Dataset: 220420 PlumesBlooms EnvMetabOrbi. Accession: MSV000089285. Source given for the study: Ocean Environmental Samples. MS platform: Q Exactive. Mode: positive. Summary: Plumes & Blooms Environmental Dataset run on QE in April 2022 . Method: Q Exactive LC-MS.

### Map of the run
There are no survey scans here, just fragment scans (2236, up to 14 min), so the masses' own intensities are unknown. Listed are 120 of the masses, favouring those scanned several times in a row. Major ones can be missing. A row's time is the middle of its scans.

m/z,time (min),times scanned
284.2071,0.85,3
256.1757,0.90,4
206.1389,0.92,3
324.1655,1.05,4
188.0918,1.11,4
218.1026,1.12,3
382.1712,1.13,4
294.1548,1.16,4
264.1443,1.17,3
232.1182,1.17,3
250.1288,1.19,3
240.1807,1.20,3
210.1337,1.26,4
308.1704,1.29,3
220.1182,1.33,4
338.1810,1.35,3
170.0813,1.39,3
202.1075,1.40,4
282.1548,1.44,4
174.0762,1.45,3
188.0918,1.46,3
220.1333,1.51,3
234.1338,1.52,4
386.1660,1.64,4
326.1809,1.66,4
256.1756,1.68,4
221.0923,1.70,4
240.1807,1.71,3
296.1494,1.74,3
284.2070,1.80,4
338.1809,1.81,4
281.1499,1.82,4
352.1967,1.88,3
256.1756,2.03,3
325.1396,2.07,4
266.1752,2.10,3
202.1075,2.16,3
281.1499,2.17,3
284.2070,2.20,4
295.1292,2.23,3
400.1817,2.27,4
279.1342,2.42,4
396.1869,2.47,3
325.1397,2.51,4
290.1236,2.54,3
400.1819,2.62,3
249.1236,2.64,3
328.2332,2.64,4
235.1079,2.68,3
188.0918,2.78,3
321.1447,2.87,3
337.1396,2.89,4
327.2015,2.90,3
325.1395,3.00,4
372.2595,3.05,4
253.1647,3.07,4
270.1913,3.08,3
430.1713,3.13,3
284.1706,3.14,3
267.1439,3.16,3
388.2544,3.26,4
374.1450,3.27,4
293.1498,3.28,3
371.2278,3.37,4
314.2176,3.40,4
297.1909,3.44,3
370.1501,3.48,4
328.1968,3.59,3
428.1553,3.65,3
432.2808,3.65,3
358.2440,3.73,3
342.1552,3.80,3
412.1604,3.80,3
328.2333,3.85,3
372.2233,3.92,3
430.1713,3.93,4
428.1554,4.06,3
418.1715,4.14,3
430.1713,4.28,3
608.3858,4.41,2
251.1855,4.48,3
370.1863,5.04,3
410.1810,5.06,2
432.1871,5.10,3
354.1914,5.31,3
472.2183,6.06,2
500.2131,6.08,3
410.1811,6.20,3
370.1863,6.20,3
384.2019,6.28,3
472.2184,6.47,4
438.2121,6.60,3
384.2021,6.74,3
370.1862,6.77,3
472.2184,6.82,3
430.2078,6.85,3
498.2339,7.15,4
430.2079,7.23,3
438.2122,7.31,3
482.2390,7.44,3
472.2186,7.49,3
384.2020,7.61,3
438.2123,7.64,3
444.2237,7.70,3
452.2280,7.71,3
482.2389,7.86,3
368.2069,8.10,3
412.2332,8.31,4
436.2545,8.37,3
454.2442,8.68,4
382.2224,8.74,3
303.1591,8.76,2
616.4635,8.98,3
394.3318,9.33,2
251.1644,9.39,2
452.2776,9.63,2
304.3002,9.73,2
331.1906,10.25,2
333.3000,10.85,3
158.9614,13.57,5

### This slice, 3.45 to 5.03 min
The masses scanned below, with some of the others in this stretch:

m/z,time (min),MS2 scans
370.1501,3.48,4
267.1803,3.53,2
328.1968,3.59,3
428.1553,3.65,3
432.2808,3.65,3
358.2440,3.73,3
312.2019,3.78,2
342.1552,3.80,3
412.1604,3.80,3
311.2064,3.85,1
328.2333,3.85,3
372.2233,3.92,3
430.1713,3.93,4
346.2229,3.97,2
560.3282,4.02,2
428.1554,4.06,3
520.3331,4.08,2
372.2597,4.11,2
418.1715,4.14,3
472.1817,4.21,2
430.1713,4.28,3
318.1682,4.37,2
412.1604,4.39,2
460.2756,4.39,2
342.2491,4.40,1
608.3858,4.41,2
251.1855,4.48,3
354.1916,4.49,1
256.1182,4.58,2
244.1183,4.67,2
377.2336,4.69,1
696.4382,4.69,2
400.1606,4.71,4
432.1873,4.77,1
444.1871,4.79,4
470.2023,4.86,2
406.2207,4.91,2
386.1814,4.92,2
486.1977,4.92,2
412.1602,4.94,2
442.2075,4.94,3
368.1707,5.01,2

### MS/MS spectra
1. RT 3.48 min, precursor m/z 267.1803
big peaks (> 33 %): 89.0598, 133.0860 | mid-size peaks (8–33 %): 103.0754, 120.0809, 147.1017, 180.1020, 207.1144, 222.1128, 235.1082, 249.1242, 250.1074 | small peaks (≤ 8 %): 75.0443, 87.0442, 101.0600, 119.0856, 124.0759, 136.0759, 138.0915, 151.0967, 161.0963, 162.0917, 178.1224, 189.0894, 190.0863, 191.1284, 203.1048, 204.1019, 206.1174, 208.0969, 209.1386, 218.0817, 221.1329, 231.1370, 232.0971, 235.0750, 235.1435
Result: Fragments with one fitting formula: 151.0967 C6H15O4+, 147.1017 C7H15O3+, 133.0860 C6H13O3+, 120.0809 C8H10N+, 103.0754 C5H11O2+, 89.0598 C4H9O2+. Tentative formulas, best first: C12H27O6+ 0.24.

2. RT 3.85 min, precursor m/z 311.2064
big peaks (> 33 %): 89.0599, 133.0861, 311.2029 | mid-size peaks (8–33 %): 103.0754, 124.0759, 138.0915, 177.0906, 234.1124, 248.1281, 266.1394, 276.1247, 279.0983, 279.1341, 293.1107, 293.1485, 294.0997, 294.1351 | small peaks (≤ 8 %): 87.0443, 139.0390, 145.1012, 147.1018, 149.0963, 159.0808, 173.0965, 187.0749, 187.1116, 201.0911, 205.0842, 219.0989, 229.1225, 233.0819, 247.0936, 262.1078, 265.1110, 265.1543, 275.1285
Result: Fragments with one fitting formula: 147.1018 C7H15O3+, 138.0915 C8H12NO+, 133.0861 C6H13O3+, 124.0759 C7H10NO+, 103.0754 C5H11O2+, 89.0599 C4H9O2+, 87.0443 C4H7O2+.

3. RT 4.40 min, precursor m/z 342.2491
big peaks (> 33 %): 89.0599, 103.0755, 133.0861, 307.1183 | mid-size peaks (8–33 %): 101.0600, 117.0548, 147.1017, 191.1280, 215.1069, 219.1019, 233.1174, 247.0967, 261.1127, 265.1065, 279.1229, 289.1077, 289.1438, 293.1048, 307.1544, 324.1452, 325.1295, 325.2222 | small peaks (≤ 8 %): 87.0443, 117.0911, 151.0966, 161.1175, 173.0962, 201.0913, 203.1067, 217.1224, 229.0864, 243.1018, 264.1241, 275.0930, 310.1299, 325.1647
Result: Ion C15H36NO7+, likely [M+NH4]+ of C15H32O7; structure open. (p = 0.91). Class: Organooxygen compounds. A better scan would help confirm this.
Peak formulas, by exact mass: 87.0443 C4H7O2+; 89.0599 C4H9O2+; 101.0600 C5H9O2+; 103.0755 C5H11O2+; 117.0548 C5H9O3+; 117.0911 C6H13O2+; 133.0861 C6H13O3+; 147.1017 C7H15O3+; 151.0966 C6H15O4+; 161.1175 C8H17O3+; 173.0962 C12H13O+; 325.2222 C15H33O7+ (loss of NH3)

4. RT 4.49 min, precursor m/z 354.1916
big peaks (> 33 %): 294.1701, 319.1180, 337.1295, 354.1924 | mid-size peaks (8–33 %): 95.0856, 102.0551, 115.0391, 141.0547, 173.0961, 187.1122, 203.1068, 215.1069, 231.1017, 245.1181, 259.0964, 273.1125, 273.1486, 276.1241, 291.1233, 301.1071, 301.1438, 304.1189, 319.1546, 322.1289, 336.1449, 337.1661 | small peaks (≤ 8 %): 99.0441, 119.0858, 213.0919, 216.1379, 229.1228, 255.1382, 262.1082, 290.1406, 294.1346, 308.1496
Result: Ion formula probably C18H28NO6+. (p = 0.76).
Peak formulas, by exact mass: 95.0856 C7H11+; 99.0441 C5H7O2+; 102.0551 C4H8NO2+; 115.0391 C5H7O3+; 119.0858 C9H11+; 141.0547 C7H9O3+; 173.0961 C12H13O+; 187.1122 C13H15O+; 203.1068 C13H15O2+; 216.1379 C14H18NO+; 229.1228 C15H17O2+; 245.1181 C15H17O3+; 255.1382 C17H19O2+; 259.0964 C15H15O4+; 273.1125 C16H17O4+; 273.1486 C17H21O3+; 276.1241 C15H18NO4+; 291.1233 C16H19O5+; 294.1346 C15H20NO5+ (loss of C3H8O); 294.1701 C16H24NO4+ (loss of C2H4O2); 301.1438 C18H21O4+ (loss of 2 H2O + NH3); 308.1496 C16H22NO5+ (loss of C2H6O); 319.1546 C18H23O5+ (loss of H2O + NH3); 354.1924 precursor

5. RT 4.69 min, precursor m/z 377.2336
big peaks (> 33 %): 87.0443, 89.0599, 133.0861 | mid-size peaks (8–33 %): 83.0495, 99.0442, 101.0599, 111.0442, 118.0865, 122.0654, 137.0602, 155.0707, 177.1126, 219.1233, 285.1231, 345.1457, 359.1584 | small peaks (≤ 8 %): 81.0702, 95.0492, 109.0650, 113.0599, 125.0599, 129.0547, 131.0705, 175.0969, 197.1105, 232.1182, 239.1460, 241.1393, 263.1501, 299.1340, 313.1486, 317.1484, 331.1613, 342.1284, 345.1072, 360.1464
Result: Ion formula probably C22H33O5+. (p = 0.74).
Peak formulas, by exact mass: 81.0702 C6H9+; 83.0495 C5H7O+; 87.0443 C4H7O2+; 95.0492 C6H7O+; 99.0442 C5H7O2+; 101.0599 C5H9O2+; 109.0650 C7H9O+; 111.0442 C6H7O2+; 113.0599 C6H9O2+; 125.0599 C7H9O2+; 129.0547 C6H9O3+; 131.0705 C6H11O3+; 137.0602 C8H9O2+; 155.0707 C8H11O3+; 175.0969 C8H15O4+; 219.1233 C10H19O5+

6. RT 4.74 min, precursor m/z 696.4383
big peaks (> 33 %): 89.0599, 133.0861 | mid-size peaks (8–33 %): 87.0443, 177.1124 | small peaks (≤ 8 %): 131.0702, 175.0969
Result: [M+NH4]+ of C30H62O16, probably HO-PEG15-OH, OCCOCCOCCOCCOCCOCCOCCOCCOCCOCCOCCOCCOCCOCCOCCO. (p = 0.86). Class: Organooxygen compounds.
Ranked candidates for C30H62O16 [M+NH4]+: HO-PEG15-OH, OCCOCCOCCOCCOCCOCCOCCOCCOCCOCCOCCOCCOCCOCCOCCO, p=0.86; something else, p=0.14
Peak formulas, by exact mass: 87.0443 C4H7O2+; 89.0599 C4H9O2+; 131.0702 C6H11O3+; 133.0861 C6H13O3+; 177.1124 C8H17O4+

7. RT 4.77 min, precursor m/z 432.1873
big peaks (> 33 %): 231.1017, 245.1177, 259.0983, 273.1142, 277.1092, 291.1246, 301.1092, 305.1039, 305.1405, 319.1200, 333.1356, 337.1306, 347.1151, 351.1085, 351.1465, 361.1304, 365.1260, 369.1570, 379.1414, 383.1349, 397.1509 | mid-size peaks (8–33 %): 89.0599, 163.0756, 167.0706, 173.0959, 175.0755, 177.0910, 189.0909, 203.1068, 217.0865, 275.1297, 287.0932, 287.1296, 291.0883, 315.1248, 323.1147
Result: Ion formula probably C19H30NO10+. This ion alone may not settle the call.

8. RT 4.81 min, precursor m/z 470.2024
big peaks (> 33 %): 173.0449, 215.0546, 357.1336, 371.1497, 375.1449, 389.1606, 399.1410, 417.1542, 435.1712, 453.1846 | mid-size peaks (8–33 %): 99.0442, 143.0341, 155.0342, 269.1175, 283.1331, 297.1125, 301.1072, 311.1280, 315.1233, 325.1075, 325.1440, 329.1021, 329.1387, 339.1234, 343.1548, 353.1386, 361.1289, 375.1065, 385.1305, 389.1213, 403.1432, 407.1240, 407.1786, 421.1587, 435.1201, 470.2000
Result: Composition C22H32NO10+; not identified further. (p = 0.97).
Peak formulas, by exact mass: 99.0442 C5H7O2+; 143.0341 C6H7O4+; 155.0342 C7H7O4+; 173.0449 C7H9O5+; 215.0546 C9H11O6+; 311.1280 C19H19O4+; 325.1075 C19H17O5+; 325.1440 C20H21O4+; 329.1387 C19H21O5+; 339.1234 C20H19O5+; 343.1548 C20H23O5+; 353.1386 C21H21O5+; 357.1336 C20H21O6+; 361.1289 C19H21O7+; 371.1497 C21H23O6+; 375.1449 C20H23O7+; 389.1606 C21H25O7+; 407.1786 C17H29NO10+•; 417.1542 C22H25O8+ (loss of 2 H2O + NH3); 470.2000 precursor

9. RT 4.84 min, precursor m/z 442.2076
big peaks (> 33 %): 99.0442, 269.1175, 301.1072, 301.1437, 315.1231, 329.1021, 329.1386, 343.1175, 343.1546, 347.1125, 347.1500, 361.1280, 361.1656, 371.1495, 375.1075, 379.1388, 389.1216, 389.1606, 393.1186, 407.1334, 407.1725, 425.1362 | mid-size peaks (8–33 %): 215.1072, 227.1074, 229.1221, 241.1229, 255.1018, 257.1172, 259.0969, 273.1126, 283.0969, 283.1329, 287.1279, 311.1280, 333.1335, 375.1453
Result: Ion C21H32NO9+, likely [M+NH4]+ of C21H28O9; structure open. (p = 0.91).
Peak formulas, by exact mass: 99.0442 C5H7O2+; 215.1072 C14H15O2+; 227.1074 C15H15O2+; 229.1221 C15H17O2+; 241.1229 C16H17O2+; 283.1329 C18H19O3+; 301.1437 C18H21O4+; 311.1280 C19H19O4+; 315.1231 C18H19O5+; 329.1021 C18H17O6+; 329.1386 C19H21O5+; 333.1335 C18H21O6+; 343.1175 C19H19O6+; 343.1546 C20H23O5+; 347.1125 C18H19O7+; 347.1500 C19H23O6+; 361.1280 C19H21O7+; 361.1656 C20H25O6+; 371.1495 C21H23O6+; 375.1453 C20H23O7+; 379.1388 C19H23O8+; 389.1606 C21H25O7+ (loss of 2 H2O + NH3)

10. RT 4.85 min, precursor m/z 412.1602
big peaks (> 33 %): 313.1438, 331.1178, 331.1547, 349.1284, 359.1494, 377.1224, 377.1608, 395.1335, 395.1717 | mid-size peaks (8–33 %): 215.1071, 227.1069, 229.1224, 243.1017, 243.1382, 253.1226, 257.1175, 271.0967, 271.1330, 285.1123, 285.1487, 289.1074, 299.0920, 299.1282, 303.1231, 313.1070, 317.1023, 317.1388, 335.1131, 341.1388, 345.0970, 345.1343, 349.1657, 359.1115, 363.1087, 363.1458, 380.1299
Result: Ion C19H26NO9+, likely [M+NH4]+ of C19H22O9; structure open. (p = 0.89).
Peak formulas, by exact mass: 215.1071 C14H15O2+; 227.1069 C15H15O2+; 229.1224 C15H17O2+; 243.1017 C15H15O3+; 243.1382 C16H19O2+; 253.1226 C17H17O2+; 257.1175 C16H17O3+; 271.0967 C16H15O4+; 271.1330 C17H19O3+; 285.1123 C17H17O4+; 285.1487 C18H21O3+; 289.1074 C16H17O5+; 299.0920 C17H15O5+; 299.1282 C18H19O4+; 303.1231 C17H19O5+; 313.1070 C18H17O5+; 317.1023 C17H17O6+; 317.1388 C18H21O5+ (loss of CH5NO4); 331.1178 C18H19O6+; 335.1131 C17H19O7+ (loss of C2H7NO2); 345.0970 C18H17O7+; 349.1284 C18H21O7+ (loss of CH5NO2); 363.1087 C18H19O8+; 395.1335 C19H23O9+ (loss of NH3)

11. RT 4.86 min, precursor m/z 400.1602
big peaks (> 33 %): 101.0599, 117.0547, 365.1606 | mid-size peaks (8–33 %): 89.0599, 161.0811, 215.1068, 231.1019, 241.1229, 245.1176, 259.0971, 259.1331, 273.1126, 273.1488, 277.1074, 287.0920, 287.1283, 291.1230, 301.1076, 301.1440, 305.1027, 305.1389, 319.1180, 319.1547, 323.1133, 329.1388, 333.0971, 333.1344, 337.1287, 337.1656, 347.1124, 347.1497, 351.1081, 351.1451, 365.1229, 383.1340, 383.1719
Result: Ion formula probably C18H26NO9+. (p = 0.53).
Peak formulas, by exact mass: 89.0599 C4H9O2+; 101.0599 C5H9O2+; 117.0547 C5H9O3+; 161.0811 C7H13O4+; 215.1068 C14H15O2+; 231.1019 C14H15O3+; 241.1229 C16H17O2+; 245.1176 C15H17O3+; 259.0971 C15H15O4+; 259.1331 C16H19O3+; 273.1126 C16H17O4+; 273.1488 C17H21O3+; 277.1074 C15H17O5+; 287.0920 C16H15O5+; 287.1283 C17H19O4+; 291.1230 C16H19O5+; 301.1076 C17H17O5+; 305.1027 C16H17O6+; 305.1389 C17H21O5+ (loss of CH5NO4); 319.1180 C17H19O6+; 323.1133 C16H19O7+ (loss of C2H7NO2); 333.0971 C17H17O7+; 337.1287 C17H21O7+ (loss of CH5NO2); 347.1124 C18H19O7+ (loss of 2 H2O + NH3); 351.1081 C17H19O8+; 365.1229 C18H21O8+ (loss of H2O + NH3); 383.1340 C18H23O9+ (loss of NH3)

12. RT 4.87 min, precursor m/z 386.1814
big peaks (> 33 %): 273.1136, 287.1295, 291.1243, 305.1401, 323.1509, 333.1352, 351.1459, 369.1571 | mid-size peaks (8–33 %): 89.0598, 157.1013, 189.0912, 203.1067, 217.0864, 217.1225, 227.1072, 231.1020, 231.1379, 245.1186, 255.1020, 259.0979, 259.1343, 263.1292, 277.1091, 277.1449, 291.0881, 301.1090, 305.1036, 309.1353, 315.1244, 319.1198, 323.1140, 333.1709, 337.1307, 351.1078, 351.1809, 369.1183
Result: Ion C18H28NO8+, likely [M+NH4]+ of C18H24O8; structure open.

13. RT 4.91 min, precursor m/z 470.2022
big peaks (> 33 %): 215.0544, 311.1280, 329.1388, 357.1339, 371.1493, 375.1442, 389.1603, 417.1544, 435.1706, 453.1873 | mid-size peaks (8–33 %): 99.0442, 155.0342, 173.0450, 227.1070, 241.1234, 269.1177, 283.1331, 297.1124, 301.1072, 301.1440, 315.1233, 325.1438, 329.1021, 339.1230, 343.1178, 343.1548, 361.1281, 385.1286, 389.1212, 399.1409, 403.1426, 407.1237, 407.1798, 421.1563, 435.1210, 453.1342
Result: Composition C22H32NO10+; not identified further. (p = 0.99).
Peak formulas, by exact mass: 99.0442 C5H7O2+; 155.0342 C7H7O4+; 173.0450 C7H9O5+; 215.0544 C9H11O6+; 227.1070 C15H15O2+; 241.1234 C16H17O2+; 301.1440 C18H21O4+; 311.1280 C19H19O4+; 325.1438 C20H21O4+; 329.1388 C19H21O5+; 339.1230 C20H19O5+; 343.1178 C19H19O6+; 343.1548 C20H23O5+; 357.1339 C20H21O6+; 361.1281 C19H21O7+; 371.1493 C21H23O6+; 375.1442 C20H23O7+; 385.1286 C21H21O7+; 389.1603 C21H25O7+; 407.1798 C17H29NO10+•; 417.1544 C22H25O8+ (loss of 2 H2O + NH3)

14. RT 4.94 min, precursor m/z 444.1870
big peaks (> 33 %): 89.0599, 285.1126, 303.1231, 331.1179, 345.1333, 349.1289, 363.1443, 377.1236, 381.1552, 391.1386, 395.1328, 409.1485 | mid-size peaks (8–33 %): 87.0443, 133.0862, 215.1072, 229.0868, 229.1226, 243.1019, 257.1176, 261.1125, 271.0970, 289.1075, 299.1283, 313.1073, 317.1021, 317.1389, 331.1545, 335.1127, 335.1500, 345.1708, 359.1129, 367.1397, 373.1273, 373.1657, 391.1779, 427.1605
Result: Ion C20H30NO10+, likely [M+NH4]+ of C20H26O10; structure open. (p = 0.98).
Peak formulas, by exact mass: 87.0443 C4H7O2+; 89.0599 C4H9O2+; 133.0862 C6H13O3+; 215.1072 C14H15O2+; 229.0868 C14H13O3+; 229.1226 C15H17O2+; 243.1019 C15H15O3+; 261.1125 C15H17O4+; 285.1126 C17H17O4+; 299.1283 C18H19O4+; 303.1231 C17H19O5+; 313.1073 C18H17O5+; 317.1021 C17H17O6+; 317.1389 C18H21O5+; 331.1179 C18H19O6+; 331.1545 C19H23O5+; 335.1127 C17H19O7+; 335.1500 C18H23O6+; 345.1333 C19H21O6+; 349.1289 C18H21O7+; 359.1129 C19H19O7+; 363.1443 C19H23O7+; 367.1397 C18H23O8+ (loss of C2H7NO2); 377.1236 C19H21O8+; 381.1552 C19H25O8+ (loss of CH5NO2); 391.1386 C20H23O8+ (loss of 2 H2O + NH3); 427.1605 C20H27O10+ (loss of NH3)

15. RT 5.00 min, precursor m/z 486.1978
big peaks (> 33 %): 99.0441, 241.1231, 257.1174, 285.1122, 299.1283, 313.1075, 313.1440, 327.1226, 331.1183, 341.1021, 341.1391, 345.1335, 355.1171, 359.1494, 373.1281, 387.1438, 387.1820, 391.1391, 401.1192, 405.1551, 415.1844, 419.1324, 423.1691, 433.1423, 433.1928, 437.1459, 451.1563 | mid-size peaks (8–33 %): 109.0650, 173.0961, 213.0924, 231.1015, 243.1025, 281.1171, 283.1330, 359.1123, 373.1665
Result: Composition C22H32NO11+; not identified further. (p = 1.00).
Peak formulas, by exact mass: 99.0441 C5H7O2+; 109.0650 C7H9O+; 173.0961 C12H13O+; 231.1015 C14H15O3+; 241.1231 C16H17O2+; 243.1025 C15H15O3+; 257.1174 C16H17O3+; 313.1440 C19H21O4+; 327.1226 C19H19O5+; 341.1021 C19H17O6+; 341.1391 C20H21O5+; 345.1335 C19H21O6+; 355.1171 C20H19O6+; 359.1123 C19H19O7+; 359.1494 C20H23O6+; 373.1281 C20H21O7+; 387.1438 C21H23O7+; 391.1391 C20H23O8+; 405.1551 C21H25O8+; 415.1844 C19H29NO9+•; 437.1459 C21H25O10+

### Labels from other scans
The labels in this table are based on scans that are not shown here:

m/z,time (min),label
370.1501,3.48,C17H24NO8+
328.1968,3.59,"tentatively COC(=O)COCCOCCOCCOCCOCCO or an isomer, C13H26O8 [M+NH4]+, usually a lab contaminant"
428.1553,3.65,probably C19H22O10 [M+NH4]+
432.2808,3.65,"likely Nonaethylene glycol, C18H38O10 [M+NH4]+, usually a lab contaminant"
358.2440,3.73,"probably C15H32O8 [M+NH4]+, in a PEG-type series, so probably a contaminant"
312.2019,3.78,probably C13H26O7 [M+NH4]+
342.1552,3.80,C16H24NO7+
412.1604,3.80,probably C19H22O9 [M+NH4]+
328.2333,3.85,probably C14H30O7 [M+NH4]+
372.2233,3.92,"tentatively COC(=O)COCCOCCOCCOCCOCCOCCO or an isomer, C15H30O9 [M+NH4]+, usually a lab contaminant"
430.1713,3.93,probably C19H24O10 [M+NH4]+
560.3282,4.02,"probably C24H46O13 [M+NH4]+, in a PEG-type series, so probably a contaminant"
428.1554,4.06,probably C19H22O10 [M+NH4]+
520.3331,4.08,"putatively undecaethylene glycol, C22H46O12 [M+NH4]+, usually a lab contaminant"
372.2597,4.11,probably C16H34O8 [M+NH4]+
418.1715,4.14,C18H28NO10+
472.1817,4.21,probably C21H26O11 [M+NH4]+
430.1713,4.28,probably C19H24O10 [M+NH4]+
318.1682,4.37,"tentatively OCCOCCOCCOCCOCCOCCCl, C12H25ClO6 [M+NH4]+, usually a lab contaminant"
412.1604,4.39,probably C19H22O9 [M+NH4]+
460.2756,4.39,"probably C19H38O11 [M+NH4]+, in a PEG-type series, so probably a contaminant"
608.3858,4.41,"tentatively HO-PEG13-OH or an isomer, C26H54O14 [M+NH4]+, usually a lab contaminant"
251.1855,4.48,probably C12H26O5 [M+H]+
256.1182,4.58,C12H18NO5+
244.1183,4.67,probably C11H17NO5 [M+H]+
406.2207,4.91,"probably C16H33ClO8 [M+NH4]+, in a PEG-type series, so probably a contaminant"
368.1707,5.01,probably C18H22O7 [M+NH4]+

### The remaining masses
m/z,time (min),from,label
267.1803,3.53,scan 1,not assigned
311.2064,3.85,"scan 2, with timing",probably [M+H]+ of the molecule that gives 328.2333 (C14H30O7)
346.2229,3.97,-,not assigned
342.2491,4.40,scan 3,probably C15H32O7 [M+NH4]+
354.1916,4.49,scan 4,tentatively C18H28NO6+
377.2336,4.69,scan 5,tentatively C22H33O5+
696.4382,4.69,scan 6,"likely HO-PEG15-OH, C30H62O16 [M+NH4]+, usually a lab contaminant"
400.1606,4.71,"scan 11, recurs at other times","tentatively C18H26NO9+ (perhaps background, or a peak's tail)"
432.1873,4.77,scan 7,tentatively C19H30NO10+
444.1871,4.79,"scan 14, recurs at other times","probably C20H26O10 [M+NH4]+ (perhaps background, or a peak's tail)"
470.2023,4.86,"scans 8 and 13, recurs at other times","C22H32NO10+ (perhaps background, or a peak's tail)"
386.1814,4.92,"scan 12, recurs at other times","probably C18H24O8 [M+NH4]+ (perhaps background, or a peak's tail)"
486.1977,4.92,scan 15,C22H32NO11+
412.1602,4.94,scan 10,probably C19H22O9 [M+NH4]+
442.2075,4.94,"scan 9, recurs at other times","probably C21H28O9 [M+NH4]+ (perhaps background, or a peak's tail)"

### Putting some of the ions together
- At 3.85 min, 2 masses probably come from one molecule, C14H30O7: 328.2333 [M+NH4]+ and 311.2064 [M+H]+.